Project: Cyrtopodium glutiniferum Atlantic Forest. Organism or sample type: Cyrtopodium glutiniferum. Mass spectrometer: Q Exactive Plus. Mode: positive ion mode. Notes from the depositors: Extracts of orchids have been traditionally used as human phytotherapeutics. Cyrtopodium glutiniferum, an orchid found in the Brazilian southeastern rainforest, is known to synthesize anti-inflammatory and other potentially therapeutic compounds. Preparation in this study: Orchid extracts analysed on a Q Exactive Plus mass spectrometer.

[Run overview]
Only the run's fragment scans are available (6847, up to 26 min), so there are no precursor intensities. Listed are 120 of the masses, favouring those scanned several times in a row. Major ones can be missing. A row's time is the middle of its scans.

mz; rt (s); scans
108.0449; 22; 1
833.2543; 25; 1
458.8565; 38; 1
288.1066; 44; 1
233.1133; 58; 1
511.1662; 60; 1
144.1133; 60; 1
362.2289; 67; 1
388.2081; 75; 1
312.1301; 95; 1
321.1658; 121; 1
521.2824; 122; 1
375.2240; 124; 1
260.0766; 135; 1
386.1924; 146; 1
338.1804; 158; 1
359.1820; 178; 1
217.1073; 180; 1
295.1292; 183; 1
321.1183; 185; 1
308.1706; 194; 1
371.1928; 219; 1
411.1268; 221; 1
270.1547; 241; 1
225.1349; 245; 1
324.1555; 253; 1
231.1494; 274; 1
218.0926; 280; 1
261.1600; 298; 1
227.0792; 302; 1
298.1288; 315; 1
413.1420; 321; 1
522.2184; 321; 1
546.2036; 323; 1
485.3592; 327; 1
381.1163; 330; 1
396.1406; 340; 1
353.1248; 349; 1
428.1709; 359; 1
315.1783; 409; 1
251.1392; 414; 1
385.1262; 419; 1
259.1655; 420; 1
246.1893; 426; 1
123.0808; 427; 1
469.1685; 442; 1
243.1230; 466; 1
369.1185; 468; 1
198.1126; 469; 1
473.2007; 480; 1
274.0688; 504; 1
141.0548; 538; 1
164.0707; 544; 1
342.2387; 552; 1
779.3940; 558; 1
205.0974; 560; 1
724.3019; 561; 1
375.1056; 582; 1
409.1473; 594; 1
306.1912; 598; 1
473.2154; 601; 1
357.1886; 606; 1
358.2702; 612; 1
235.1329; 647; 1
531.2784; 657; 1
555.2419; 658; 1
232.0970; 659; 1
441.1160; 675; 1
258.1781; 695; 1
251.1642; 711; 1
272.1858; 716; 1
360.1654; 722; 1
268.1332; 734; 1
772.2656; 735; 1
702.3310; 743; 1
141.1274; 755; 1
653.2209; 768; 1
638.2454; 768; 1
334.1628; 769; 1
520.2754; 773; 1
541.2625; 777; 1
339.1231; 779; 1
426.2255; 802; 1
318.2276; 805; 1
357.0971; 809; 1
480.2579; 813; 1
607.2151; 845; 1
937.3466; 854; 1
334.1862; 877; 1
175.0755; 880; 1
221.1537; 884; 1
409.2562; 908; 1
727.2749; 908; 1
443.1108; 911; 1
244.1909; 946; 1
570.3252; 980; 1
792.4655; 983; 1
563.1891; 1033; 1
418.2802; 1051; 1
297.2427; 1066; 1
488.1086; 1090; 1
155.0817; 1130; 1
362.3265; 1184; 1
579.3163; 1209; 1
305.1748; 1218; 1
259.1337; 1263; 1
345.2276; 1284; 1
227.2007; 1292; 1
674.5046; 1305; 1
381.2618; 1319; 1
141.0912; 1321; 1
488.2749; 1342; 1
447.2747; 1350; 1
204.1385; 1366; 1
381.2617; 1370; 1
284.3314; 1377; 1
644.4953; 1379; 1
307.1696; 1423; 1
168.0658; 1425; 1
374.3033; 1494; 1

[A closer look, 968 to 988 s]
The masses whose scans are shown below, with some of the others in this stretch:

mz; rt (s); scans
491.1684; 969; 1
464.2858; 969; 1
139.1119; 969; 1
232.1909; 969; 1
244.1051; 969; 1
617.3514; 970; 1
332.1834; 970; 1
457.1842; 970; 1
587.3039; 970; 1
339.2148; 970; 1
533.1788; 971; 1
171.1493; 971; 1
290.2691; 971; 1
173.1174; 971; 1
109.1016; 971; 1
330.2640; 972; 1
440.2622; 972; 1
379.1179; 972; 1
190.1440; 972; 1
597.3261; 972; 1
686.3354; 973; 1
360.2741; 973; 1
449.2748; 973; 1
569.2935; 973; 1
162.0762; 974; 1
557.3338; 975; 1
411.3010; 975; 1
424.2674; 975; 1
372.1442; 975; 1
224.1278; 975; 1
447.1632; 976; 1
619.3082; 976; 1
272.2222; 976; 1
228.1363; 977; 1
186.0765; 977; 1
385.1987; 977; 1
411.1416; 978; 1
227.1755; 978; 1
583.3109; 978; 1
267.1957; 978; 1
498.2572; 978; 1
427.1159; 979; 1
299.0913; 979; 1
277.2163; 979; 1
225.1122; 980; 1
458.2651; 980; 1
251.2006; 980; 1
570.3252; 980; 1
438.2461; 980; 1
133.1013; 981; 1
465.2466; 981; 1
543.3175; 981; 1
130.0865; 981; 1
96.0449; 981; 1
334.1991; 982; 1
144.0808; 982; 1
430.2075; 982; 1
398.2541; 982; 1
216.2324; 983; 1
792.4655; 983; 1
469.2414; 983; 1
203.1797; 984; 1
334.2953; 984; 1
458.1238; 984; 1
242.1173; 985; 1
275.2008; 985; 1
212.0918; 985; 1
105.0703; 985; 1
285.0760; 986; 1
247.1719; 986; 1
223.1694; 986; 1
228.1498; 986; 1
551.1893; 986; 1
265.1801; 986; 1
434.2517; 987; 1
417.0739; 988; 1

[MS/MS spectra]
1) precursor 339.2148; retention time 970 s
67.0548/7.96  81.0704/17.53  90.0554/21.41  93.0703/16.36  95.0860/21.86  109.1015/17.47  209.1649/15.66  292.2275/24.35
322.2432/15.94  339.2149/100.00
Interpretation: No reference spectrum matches. No formula scored well. Fragments with one fitting formula: 109.1015 C8H13+, 95.0860 C7H11+, 93.0703 C7H9+, 90.0554 C3H8NO2+, 81.0704 C6H9+, 67.0548 C5H7+.

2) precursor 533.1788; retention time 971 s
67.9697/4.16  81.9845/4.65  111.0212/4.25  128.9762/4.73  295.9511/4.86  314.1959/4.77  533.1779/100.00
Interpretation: Ion formula C28H30NaO9+; adduct and structure open. Another ion of the same compound would help confirm this.

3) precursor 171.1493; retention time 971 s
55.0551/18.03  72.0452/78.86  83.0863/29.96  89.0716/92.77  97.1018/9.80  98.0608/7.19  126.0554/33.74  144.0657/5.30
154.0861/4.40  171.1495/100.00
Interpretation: Likely formula C9H18N2O ([M+H]+, ion C9H19N2O+).
Fragment ions:
m/z 55.0551 C4H7+
m/z 72.0452 C3H6NO+ loss of C6H13N
m/z 83.0863 C6H11+ loss of C3H8N2O
m/z 89.0716 C3H9N2O+ loss of C6H10
m/z 97.1018 C7H13+ loss of C2H6N2O
m/z 98.0608 C5H8NO+ loss of C4H11N
m/z 171.1495 C9H19N2O+ precursor
Candidates for C9H18N2O [M+H]+, with the chance of each:
3-Cyclohexyl-1,1-dimethylurea, CN(C)C(=O)NC1CCCCC1, p=0.20
not listed, p=0.80

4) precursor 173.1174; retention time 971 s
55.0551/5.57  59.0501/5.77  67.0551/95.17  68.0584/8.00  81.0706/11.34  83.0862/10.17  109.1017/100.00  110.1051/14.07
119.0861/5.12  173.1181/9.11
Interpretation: Likely formula C9H16O3 ([M+H]+, ion C9H17O3+).
Fragment ions:
m/z 55.0551 C4H7+
m/z 59.0501 C3H7O+
m/z 67.0551 C5H7+
m/z 81.0706 C6H9+ loss of C3H8O3
m/z 83.0862 C6H11+ loss of C3H6O3
m/z 109.1017 C8H13+ loss of CH2O2 + H2O
m/z 119.0861 C9H11+ loss of 3 H2O
m/z 173.1181 C9H17O3+ precursor
Candidates for C9H16O3 [M+H]+, with the chance of each:
FA 9:1+1O, O=CCCCCCCCC(=O)O, p=0.14
not listed, p=0.86

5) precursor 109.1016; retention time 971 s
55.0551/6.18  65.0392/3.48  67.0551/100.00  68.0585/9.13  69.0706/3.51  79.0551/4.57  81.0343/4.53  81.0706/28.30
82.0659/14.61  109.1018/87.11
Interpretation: Ion formula C8H13+; adduct and structure open.
Fragment ions:
m/z 55.0551 C4H7+ loss of C4H6
m/z 67.0551 C5H7+ loss of C3H6
m/z 79.0551 C6H7+ loss of C2H6
m/z 81.0706 C6H9+ loss of C2H4
m/z 109.1018 C8H13+ precursor

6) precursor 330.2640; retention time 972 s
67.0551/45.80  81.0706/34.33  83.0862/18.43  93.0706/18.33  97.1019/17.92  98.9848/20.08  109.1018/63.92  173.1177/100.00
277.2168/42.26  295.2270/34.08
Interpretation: Likely formula C18H32O4 ([M+NH4]+, ion C18H36NO4+).
Fragment ions:
m/z 67.0551 C5H7+
m/z 81.0706 C6H9+
m/z 83.0862 C6H11+
m/z 93.0706 C7H9+
m/z 97.1019 C7H13+
m/z 109.1018 C8H13+
m/z 173.1177 C9H17O3+
m/z 277.2168 C18H29O2+ loss of 2 H2O + NH3

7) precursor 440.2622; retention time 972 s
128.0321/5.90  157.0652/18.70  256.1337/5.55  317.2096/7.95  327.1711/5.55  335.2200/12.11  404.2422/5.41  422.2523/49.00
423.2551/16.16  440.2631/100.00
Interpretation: Likely formula C21H39NO7 ([M+Na]+, ion C21H39NNaO7+).
Fragment ions:
m/z 128.0321 C3H7NNaO3+
m/z 157.0652 C11H9O+
m/z 317.2096 C18H30NaO3+
m/z 335.2200 C18H32NaO4+
m/z 422.2523 C21H37NNaO6+ loss of H2O
m/z 440.2631 C21H39NNaO7+ precursor

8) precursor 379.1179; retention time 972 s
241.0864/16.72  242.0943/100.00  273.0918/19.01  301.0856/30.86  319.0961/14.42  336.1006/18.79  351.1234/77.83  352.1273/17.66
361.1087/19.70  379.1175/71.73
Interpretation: Likely formula C22H18O6 ([M+H]+, ion C22H19O6+).
Fragment ions:
m/z 241.0864 C15H13O3+
m/z 242.0943 C15H14O3+•
m/z 273.0918 C19H13O2+
m/z 336.1006 C20H16O5+•
m/z 351.1234 C21H19O5+ loss of CO
m/z 361.1087 C22H17O5+ loss of H2O
m/z 379.1175 C22H19O6+ precursor

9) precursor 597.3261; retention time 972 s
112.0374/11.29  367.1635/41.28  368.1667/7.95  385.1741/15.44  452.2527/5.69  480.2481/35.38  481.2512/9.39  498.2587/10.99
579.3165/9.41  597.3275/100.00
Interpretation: Likely formula C30H46N4O7 ([M+Na]+, ion C30H46N4NaO7+).
Fragment ions:
m/z 112.0374 C3H7NNaO2+
m/z 452.2527 C24H35N3NaO4+
m/z 480.2481 C25H35N3NaO5+
m/z 498.2587 C25H37N3NaO6+ loss of C5H9NO
m/z 579.3165 C30H44N4NaO6+ loss of H2O
m/z 597.3275 C30H46N4NaO7+ precursor

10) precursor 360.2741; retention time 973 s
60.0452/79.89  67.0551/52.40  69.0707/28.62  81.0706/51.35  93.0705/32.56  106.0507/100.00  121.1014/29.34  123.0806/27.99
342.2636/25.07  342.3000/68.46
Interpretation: Likely formula C19H37NO5 ([M+H]+, ion C19H38NO5+).
Fragment ions:
m/z 60.0452 C2H6NO+
m/z 67.0551 C5H7+
m/z 69.0707 C5H9+
m/z 81.0706 C6H9+
m/z 93.0705 C7H9+
m/z 106.0507 C3H8NO3+
m/z 121.1014 C9H13+
m/z 123.0806 C8H11O+

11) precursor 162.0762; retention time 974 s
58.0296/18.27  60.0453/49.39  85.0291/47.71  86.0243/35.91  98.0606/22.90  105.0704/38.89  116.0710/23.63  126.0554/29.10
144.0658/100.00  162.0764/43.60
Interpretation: Ion formula C6H12NO4+; adduct and structure open.
Fragment ions:
m/z 58.0296 C2H4NO+
m/z 60.0453 C2H6NO+
m/z 85.0291 C4H5O2+ loss of C2H7NO2
m/z 86.0243 C3H4NO2+ loss of C3H8O2
m/z 98.0606 C5H8NO+ loss of CH2O2 + H2O
m/z 116.0710 C5H10NO2+ loss of CH2O2
m/z 126.0554 C6H8NO2+ loss of 2 H2O
m/z 144.0658 C6H10NO3+ loss of H2O
m/z 162.0764 C6H12NO4+ precursor
Candidates, with the chance of each:
2-amino-3,4,5,6-tetrahydroxyhexanal, NC(C=O)C(O)C(O)C(O)CO as [M+H-H2O]+, p=0.11
Glucosamine, NC1C(O)OC(CO)C(O)C1O as [M+H-H2O]+, p=0.05
3-amino-2,3-dideoxy-scyllo-inosose, NC1CC(=O)C(O)C(O)C1O as [M+H]+, p=0.03
not listed, p=0.81

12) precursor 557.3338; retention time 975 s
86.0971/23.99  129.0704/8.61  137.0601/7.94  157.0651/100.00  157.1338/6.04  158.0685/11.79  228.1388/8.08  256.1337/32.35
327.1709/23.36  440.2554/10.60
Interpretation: Likely formula C30H44N4O6 ([M+H]+, ion C30H45N4O6+). Class: Carboxylic acids and derivatives.
Fragment ions:
m/z 86.0971 C5H12N+
m/z 129.0704 C10H9+
m/z 137.0601 C8H9O2+
m/z 157.0651 C11H9O+
m/z 157.1338 C8H17N2O+
m/z 228.1388 C15H18NO+
m/z 256.1337 C16H18NO2+
m/z 327.1709 C19H23N2O3+
m/z 440.2554 C25H34N3O4+

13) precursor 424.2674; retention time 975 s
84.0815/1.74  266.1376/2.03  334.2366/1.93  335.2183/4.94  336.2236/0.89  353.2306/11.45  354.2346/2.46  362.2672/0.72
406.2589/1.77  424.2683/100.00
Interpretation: Likely formula C21H39NO6 ([M+Na]+, ion C21H39NNaO6+).
Fragment ions:
m/z 84.0815 C5H10N+
m/z 266.1376 C12H21NNaO4+
m/z 334.2366 C18H33NNaO3+ loss of C3H6O3
m/z 353.2306 C18H34NaO5+ loss of C3H5NO
m/z 362.2672 C20H37NNaO3+ loss of CH2O3
m/z 406.2589 C21H37NNaO5+ loss of H2O
m/z 424.2683 C21H39NNaO6+ precursor

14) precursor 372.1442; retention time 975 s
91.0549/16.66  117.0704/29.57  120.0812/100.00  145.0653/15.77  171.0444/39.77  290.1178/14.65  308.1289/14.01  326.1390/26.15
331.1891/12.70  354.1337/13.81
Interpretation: Likely formula C20H21NO6 ([M+H]+, ion C20H22NO6+). Class: Carboxylic acids and derivatives.
Fragment ions:
m/z 91.0549 C7H7+
m/z 117.0704 C9H9+
m/z 120.0812 C8H10N+
m/z 145.0653 C10H9O+
m/z 171.0444 C11H7O2+
m/z 290.1178 C19H16NO2+
m/z 308.1289 C19H18NO3+ loss of CH2O2 + H2O

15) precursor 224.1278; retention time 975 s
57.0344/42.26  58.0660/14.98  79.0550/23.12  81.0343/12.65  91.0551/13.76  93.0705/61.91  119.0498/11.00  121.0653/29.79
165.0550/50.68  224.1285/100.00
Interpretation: Ion formula C12H18NO3+; adduct and structure open.
Fragment ions:
m/z 57.0344 C3H5O+
m/z 58.0660 C3H8N+
m/z 79.0550 C6H7+
m/z 81.0343 C5H5O+
m/z 91.0551 C7H7+
m/z 93.0705 C7H9+
m/z 119.0498 C8H7O+
m/z 121.0653 C8H9O+
m/z 165.0550 C9H9O3+ loss of C3H9N
m/z 224.1285 C12H18NO3+ precursor
Candidates for C12H18NO3 [M]+, with the chance of each:
tyrosine betaine, C[N+](C)(C)C(Cc1ccc(O)cc1)C(=O)O, p=0.10
C[N+](C)(C)CC(OC(=O)O)c1ccccc1 (in silico), p=0.05
not listed, p=0.85

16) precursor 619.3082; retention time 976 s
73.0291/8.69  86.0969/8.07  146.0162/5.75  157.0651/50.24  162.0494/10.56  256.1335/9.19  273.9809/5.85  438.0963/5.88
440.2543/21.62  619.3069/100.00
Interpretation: Elutes with scan 9, and the two masses fit one molecule, C30H46N4O7, as [M+Na]+ there and [M+2Na-H]+ here. From this scan alone: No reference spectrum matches. No formula scored well. Fragments with one fitting formula: 157.0651 C11H9O+, 86.0969 C5H12N+, 73.0291 C3H5O2+. Possible markers: 86.0969 (leucine or isoleucine immonium).

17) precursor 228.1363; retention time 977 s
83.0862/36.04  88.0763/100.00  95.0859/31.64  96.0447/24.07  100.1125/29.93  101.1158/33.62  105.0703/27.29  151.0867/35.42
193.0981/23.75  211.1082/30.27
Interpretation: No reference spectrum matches. No formula scored well. Fragments with one fitting formula: 105.0703 C8H9+, 100.1125 C6H14N+, 96.0447 C5H6NO+, 95.0859 C7H11+, 88.0763 C4H10NO+, 83.0862 C6H11+.

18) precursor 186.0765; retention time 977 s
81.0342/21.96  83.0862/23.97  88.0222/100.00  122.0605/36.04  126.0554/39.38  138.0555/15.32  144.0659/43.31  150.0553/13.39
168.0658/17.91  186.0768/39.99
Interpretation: Ion formula C8H12NO4+; adduct and structure open.
Fragment ions:
m/z 81.0342 C5H5O+
m/z 83.0862 C6H11+
m/z 122.0605 C7H8NO+ loss of CH2O2 + H2O
m/z 126.0554 C6H8NO2+ loss of C2H4O2
m/z 138.0555 C7H8NO2+ loss of CH4O2
m/z 144.0659 C6H10NO3+ loss of C2H2O
m/z 150.0553 C8H8NO2+ loss of 2 H2O
m/z 168.0658 C8H10NO3+ loss of H2O
m/z 186.0768 C8H12NO4+ precursor
Candidates, with the chance of each:
N-Acetyl-D-Mannosamine, CC(=O)NC(C=O)C(O)C(O)C(O)CO as [M+H-2H2O]+, p=0.21
2-Acetamidoglucal, CC(=O)NC1=COC(CO)C(O)C1O as [M+H-H2O]+, p=0.06
CC(=O)NC1C2OCC(O2)C(O)C1O as [M+H-H2O]+, p=0.04
not listed, p=0.69

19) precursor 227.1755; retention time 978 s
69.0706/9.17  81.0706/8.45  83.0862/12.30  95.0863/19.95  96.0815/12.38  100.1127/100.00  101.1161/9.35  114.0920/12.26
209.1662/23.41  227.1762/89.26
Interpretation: Ion formula C12H23N2O2+; adduct and structure open.
Fragment ions:
m/z 69.0706 C5H9+
m/z 81.0706 C6H9+
m/z 83.0862 C6H11+
m/z 95.0863 C7H11+
m/z 96.0815 C6H10N+
m/z 100.1127 C6H14N+
m/z 114.0920 C6H12NO+
m/z 209.1662 C12H21N2O+ loss of H2O
m/z 227.1762 C12H23N2O2+ precursor

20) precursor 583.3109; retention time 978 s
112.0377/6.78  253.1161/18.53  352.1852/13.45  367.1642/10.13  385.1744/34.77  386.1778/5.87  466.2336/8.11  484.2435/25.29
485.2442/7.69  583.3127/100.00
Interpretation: Likely formula C29H44N4O7 ([M+Na]+, ion C29H44N4NaO7+).
Fragment ions:
m/z 112.0377 C3H7NNaO2+
m/z 352.1852 C15H27N3NaO5+
m/z 367.1642 C19H24N2NaO4+
m/z 466.2336 C24H33N3NaO5+
m/z 484.2435 C24H35N3NaO6+ loss of C5H9NO
m/z 583.3127 C29H44N4NaO7+ precursor

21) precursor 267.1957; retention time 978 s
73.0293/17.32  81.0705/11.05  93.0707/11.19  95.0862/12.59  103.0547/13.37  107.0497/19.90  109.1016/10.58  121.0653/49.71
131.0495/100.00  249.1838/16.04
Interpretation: Ion formula C16H27O3+; adduct and structure open.
Fragment ions:
m/z 73.0293 C3H5O2+
m/z 81.0705 C6H9+
m/z 93.0707 C7H9+
m/z 95.0862 C7H11+
m/z 103.0547 C8H7+
m/z 107.0497 C7H7O+
m/z 109.1016 C8H13+
m/z 121.0653 C8H9O+
m/z 131.0495 C9H7O+

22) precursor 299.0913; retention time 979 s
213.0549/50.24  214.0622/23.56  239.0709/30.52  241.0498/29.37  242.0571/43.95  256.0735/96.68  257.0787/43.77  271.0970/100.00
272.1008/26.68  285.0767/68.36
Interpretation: Ion formula C17H15O5+; adduct and structure open.
Fragment ions:
m/z 213.0549 C13H9O3+ loss of C4H6O2
m/z 239.0709 C15H11O3+ loss of C2H4O2
m/z 241.0498 C14H9O4+ loss of C3H6O
m/z 256.0735 C15H12O4+•
m/z 271.0970 C16H15O4+ loss of CO
m/z 285.0767 C16H13O5+ loss of CH2

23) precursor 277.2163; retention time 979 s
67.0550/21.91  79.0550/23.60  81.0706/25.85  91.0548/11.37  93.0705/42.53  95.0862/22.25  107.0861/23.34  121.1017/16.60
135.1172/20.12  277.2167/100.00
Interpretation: Ion formula C18H29O2+; adduct and structure open.
Fragment ions:
m/z 67.0550 C5H7+
m/z 79.0550 C6H7+
m/z 81.0706 C6H9+
m/z 91.0548 C7H7+
m/z 93.0705 C7H9+
m/z 95.0862 C7H11+
m/z 107.0861 C8H11+
m/z 121.1017 C9H13+
m/z 135.1172 C10H15+
m/z 277.2167 C18H29O2+ precursor

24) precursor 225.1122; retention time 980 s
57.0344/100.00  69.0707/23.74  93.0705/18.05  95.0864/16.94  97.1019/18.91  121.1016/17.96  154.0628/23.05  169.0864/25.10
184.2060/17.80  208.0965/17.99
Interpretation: Likely formula C12H16O4 ([M+H]+, ion C12H17O4+).
Fragment ions:
m/z 57.0344 C3H5O+
m/z 69.0707 C5H9+
m/z 93.0705 C7H9+
m/z 95.0864 C7H11+
m/z 97.1019 C7H13+
m/z 121.1016 C9H13+
m/z 154.0628 C8H10O3+•
m/z 169.0864 C9H13O3+ loss of C3H4O

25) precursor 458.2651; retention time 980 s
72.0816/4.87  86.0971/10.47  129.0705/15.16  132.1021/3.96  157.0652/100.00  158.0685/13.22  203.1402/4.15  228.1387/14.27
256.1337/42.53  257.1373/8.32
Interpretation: Likely formula C25H35N3O5 ([M+H]+, ion C25H36N3O5+).
Fragment ions:
m/z 72.0816 C4H10N+
m/z 86.0971 C5H12N+
m/z 129.0705 C10H9+
m/z 157.0652 C11H9O+
m/z 203.1402 C9H19N2O3+
m/z 228.1387 C15H18NO+
m/z 256.1337 C16H18NO2+

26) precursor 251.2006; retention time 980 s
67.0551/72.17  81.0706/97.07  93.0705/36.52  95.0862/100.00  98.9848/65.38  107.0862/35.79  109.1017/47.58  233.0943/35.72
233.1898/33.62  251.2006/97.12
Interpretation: Ion formula C16H27O2+; adduct and structure open.
Fragment ions:
m/z 67.0551 C5H7+
m/z 81.0706 C6H9+
m/z 93.0705 C7H9+
m/z 95.0862 C7H11+
m/z 107.0862 C8H11+
m/z 109.1017 C8H13+
m/z 251.2006 C16H27O2+ precursor

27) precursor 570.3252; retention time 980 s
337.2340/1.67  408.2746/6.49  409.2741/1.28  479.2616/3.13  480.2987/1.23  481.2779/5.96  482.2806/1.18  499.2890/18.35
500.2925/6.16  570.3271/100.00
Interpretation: Likely formula C27H49NO10 ([M+Na]+, ion C27H49NNaO10+).
Fragment ions:
m/z 408.2746 C21H39NNaO5+
m/z 480.2987 C26H42NO7+
m/z 481.2779 C24H42NaO8+ loss of C3H7NO2
m/z 499.2890 C24H44NaO9+ loss of C3H5NO
m/z 570.3271 C27H49NNaO10+ precursor

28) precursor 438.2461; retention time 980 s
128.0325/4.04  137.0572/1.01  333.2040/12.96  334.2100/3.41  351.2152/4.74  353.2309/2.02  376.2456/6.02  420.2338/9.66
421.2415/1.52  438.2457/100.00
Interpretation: Likely formula C21H37NO7 ([M+Na]+, ion C21H37NNaO7+).

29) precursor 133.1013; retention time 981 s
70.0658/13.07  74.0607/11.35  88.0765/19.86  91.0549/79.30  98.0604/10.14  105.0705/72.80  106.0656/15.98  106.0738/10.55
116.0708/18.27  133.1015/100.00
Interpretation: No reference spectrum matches. No formula scored well. Precursor loses C2H4 to 105.0705, C3H6 to 91.0549. Fragments with one fitting formula: 105.0705 C8H9+, 91.0549 C7H7+. Possible markers: 91.0549 (benzyl or tropylium).

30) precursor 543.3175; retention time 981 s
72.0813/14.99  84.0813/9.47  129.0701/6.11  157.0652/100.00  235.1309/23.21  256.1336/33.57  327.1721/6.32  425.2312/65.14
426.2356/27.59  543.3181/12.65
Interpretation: Likely formula C29H42N4O6 ([M+H]+, ion C29H43N4O6+).
Fragment ions:
m/z 72.0813 C4H10N+
m/z 84.0813 C5H10N+
m/z 129.0701 C10H9+
m/z 157.0652 C11H9O+
m/z 256.1336 C16H18NO2+
m/z 327.1721 C19H23N2O3+
m/z 543.3181 C29H43N4O6+ precursor
Candidates for C29H42N4O6 [M+H]+, with the chance of each:
Arthroamide, CC1NC(=O)C(C(C)C)NC(=O)CC(C=Cc2ccccc2)OC(=O)C(C(C)C)NC(=O)C(C(C)C)NC1=O, p=0.17
CC(NC(=O)C(NC(=O)C=CC=Cc1ccccc1)C(C)C)C(=O)NC(C(=O)NC(C(=O)O)C(C)C)C(C)C (in silico), p=0.08
not listed, p=0.75

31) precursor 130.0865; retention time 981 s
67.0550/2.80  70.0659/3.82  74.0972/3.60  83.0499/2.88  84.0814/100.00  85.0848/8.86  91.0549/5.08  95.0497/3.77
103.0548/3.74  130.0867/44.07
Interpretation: Likely formula C6H11NO2 ([M+H]+, ion C6H12NO2+).
Fragment ions:
m/z 84.0814 C5H10N+ loss of CH2O2
m/z 130.0867 C6H12NO2+ precursor

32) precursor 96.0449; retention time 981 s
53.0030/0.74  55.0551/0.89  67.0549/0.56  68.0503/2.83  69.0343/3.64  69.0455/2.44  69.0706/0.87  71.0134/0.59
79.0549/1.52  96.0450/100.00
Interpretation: Tentative composition C5H6NO+.

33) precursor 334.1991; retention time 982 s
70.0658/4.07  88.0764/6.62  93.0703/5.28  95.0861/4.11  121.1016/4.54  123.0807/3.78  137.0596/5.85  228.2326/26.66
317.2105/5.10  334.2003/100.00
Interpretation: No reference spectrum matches. No formula scored well. Fragments with one fitting formula: 123.0807 C8H11O+, 121.1016 C9H13+, 95.0861 C7H11+, 93.0703 C7H9+, 88.0764 C4H10NO+, 70.0658 C4H8N+. Possible markers: 70.0658 (proline immonium).

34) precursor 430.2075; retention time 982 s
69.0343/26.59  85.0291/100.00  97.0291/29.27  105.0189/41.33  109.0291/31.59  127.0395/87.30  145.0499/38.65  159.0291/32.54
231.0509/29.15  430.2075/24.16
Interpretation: Likely formula C20H28O9 ([M+NH4]+, ion C20H32NO9+).
Fragment ions:
m/z 69.0343 C4H5O+
m/z 85.0291 C4H5O2+
m/z 97.0291 C5H5O2+
m/z 105.0189 C3H5O4+
m/z 109.0291 C6H5O2+
m/z 127.0395 C6H7O3+
m/z 145.0499 C6H9O4+
m/z 159.0291 C6H7O5+
m/z 231.0509 C9H11O7+
m/z 430.2075 C20H32NO9+ precursor

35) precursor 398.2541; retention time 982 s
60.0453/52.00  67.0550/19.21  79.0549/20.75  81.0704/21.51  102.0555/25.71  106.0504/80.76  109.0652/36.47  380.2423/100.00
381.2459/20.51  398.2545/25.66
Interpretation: Likely formula C21H35NO6 ([M+H]+, ion C21H36NO6+).
Fragment ions:
m/z 60.0453 C2H6NO+
m/z 67.0550 C5H7+
m/z 79.0549 C6H7+
m/z 81.0704 C6H9+
m/z 102.0555 C4H8NO2+
m/z 106.0504 C3H8NO3+
m/z 109.0652 C7H9O+
m/z 398.2545 C21H36NO6+ precursor

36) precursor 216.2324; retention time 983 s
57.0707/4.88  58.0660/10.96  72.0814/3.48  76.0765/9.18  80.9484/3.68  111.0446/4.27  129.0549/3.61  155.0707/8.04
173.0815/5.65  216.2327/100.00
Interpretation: Likely formula C13H29NO ([M+H]+, ion C13H30NO+).

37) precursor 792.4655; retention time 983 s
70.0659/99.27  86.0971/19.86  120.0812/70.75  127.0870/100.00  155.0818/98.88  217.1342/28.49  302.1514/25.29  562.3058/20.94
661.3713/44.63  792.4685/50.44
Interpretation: Likely formula C42H61N7O8 ([M+H]+, ion C42H62N7O8+). Class: Polypeptides.
Fragment ions:
m/z 70.0659 C4H8N+
m/z 86.0971 C5H12N+
m/z 120.0812 C8H10N+
m/z 127.0870 C6H11N2O+
m/z 155.0818 C7H11N2O2+
m/z 217.1342 C13H17N2O+
m/z 302.1514 C16H20N3O3+
m/z 562.3058 C31H40N5O5+
m/z 792.4685 C42H62N7O8+ precursor

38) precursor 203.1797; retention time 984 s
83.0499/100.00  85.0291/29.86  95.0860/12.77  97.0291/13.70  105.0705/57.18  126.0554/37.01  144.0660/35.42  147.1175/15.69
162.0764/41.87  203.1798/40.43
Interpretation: Ion formula C15H23+; adduct and structure open. Much of the strong signal is not assigned to this ion.

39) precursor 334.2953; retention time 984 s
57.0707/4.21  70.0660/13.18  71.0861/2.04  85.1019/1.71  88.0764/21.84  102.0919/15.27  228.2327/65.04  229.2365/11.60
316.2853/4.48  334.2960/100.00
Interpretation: Likely formula C18H39NO4 ([M+H]+, ion C18H40NO4+). Class: Organonitrogen compounds.
Fragment ions:
m/z 57.0707 C4H9+
m/z 70.0660 C4H8N+
m/z 88.0764 C4H10NO+
m/z 102.0919 C5H12NO+
m/z 228.2327 C14H30NO+
m/z 316.2853 C18H38NO3+ loss of H2O
m/z 334.2960 C18H40NO4+ precursor
Candidates for C18H39NO4 [M+H]+, with the chance of each:
CCCCCCCCCCN(CCO)CCOCCOCCO (in silico), p=0.17
not listed, p=0.83

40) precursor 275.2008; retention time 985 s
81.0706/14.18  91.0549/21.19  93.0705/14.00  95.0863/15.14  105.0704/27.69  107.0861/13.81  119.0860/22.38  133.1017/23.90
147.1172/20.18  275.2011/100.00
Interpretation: Ion formula C18H27O2+; adduct and structure open. Class: Fatty Acyls.
Fragment ions:
m/z 81.0706 C6H9+
m/z 91.0549 C7H7+
m/z 93.0705 C7H9+
m/z 95.0863 C7H11+
m/z 105.0704 C8H9+
m/z 107.0861 C8H11+
m/z 119.0860 C9H11+
m/z 133.1017 C10H13+
m/z 147.1172 C11H15+
m/z 275.2011 C18H27O2+ precursor

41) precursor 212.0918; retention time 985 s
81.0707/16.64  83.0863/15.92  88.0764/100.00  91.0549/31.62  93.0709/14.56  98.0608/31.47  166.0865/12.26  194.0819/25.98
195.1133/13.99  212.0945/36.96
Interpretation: Ion formula C10H14NO4+; adduct and structure open.
Fragment ions:
m/z 81.0707 C6H9+
m/z 83.0863 C6H11+
m/z 88.0764 C4H10NO+
m/z 91.0549 C7H7+
m/z 93.0709 C7H9+
m/z 98.0608 C5H8NO+
m/z 166.0865 C9H12NO2+ loss of CH2O2
m/z 194.0819 C10H12NO3+ loss of H2O
m/z 212.0945 C10H14NO4+ precursor

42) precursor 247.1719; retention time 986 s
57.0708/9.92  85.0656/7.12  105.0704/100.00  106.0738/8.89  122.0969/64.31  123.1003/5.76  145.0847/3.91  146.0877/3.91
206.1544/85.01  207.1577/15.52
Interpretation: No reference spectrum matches. No formula scored well. Fragments with one fitting formula: 85.0656 C5H9O+.

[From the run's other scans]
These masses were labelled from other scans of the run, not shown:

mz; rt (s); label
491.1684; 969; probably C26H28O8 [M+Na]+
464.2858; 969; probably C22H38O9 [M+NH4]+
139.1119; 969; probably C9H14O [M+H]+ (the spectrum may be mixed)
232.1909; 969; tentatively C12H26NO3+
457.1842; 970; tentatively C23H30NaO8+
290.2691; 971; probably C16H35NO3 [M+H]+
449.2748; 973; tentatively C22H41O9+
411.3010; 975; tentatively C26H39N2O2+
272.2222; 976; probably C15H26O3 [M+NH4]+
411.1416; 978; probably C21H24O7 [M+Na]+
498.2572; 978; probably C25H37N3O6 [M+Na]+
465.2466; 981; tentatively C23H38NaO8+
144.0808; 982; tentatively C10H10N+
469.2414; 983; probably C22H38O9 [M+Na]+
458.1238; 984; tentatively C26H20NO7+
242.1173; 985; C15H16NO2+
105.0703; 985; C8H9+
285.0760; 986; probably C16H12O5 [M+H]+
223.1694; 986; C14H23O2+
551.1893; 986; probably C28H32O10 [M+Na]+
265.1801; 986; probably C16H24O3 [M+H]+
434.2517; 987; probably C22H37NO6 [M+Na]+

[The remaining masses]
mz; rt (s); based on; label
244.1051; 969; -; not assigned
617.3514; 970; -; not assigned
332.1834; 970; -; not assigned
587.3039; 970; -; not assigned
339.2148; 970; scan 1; not assigned
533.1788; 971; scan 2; probably C28H30NaO9+
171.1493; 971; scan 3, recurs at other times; probably C9H18N2O [M+H]+ (perhaps background, or a peak's tail)
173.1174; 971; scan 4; probably C9H16O3 [M+H]+
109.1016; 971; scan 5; C8H13+
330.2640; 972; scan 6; probably C18H32O4 [M+NH4]+
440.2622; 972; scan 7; probably C21H39NO7 [M+Na]+
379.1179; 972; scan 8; probably C22H18O6 [M+H]+
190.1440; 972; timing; probably [M+NH4]+ of the molecule that gives 173.1174 (C9H16O3)
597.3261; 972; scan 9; probably C30H46N4O7 [M+Na]+
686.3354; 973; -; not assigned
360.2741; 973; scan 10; probably C19H37NO5 [M+H]+
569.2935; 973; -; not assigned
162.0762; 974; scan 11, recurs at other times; C6H12NO4+ (perhaps background, or a peak's tail)
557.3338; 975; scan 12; probably C30H44N4O6 [M+H]+
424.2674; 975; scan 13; probably C21H39NO6 [M+Na]+
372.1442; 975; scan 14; probably C20H21NO6 [M+H]+
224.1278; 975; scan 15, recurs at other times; C12H18NO3+ (perhaps background, or a peak's tail)
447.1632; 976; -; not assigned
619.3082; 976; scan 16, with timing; probably [M+2Na-H]+ of the molecule that gives 597.3261 (C30H46N4O7)
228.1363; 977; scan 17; not assigned
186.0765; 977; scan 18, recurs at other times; C8H12NO4+ (perhaps background, or a peak's tail)
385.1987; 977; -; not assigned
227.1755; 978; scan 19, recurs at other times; C12H23N2O2+ (perhaps background, or a peak's tail)
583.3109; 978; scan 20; probably C29H44N4O7 [M+Na]+
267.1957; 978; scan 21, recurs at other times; C16H27O3+ (perhaps background, or a peak's tail)
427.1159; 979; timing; probably [M+K]+ of the molecule that gives 411.1416 (C21H24O7)
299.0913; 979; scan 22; C17H15O5+
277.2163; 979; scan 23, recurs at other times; C18H29O2+ (perhaps background, or a peak's tail)
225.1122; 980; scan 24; probably C12H16O4 [M+H]+
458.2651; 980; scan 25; probably C25H35N3O5 [M+H]+
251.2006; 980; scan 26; C16H27O2+
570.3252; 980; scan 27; probably C27H49NO10 [M+Na]+
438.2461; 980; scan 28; probably C21H37NO7 [M+Na]+
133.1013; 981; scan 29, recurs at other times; not assigned (perhaps background, or a peak's tail)
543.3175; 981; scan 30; probably C29H42N4O6 [M+H]+
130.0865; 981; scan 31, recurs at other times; probably C6H11NO2 [M+H]+ (perhaps background, or a peak's tail)
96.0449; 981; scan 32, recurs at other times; tentatively C5H6NO+ (perhaps background, or a peak's tail)
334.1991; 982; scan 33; not assigned
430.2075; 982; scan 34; probably C20H28O9 [M+NH4]+
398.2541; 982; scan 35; probably C21H35NO6 [M+H]+
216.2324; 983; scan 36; probably C13H29NO [M+H]+
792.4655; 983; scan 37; probably C42H61N7O8 [M+H]+
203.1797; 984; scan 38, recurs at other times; probably C15H23+ (the spectrum may be mixed) (perhaps background, or a peak's tail)
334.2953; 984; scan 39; probably C18H39NO4 [M+H]+
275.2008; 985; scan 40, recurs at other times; C18H27O2+ (perhaps background, or a peak's tail)
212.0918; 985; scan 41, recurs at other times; C10H14NO4+ (perhaps background, or a peak's tail)
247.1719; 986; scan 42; not assigned
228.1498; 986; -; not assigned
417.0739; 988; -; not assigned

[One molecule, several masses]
- At 971 s, 2 masses probably come from one molecule, C9H16O3: 173.1174 [M+H]+ and 190.1440 [M+NH4]+.
- At 972 s, 2 masses probably come from one molecule, C30H46N4O7: 597.3261 [M+Na]+ and 619.3082 [M+2Na-H]+.
- At 978 s, 2 masses probably come from one molecule, C21H24O7: 411.1416 [M+Na]+ and 427.1159 [M+K]+.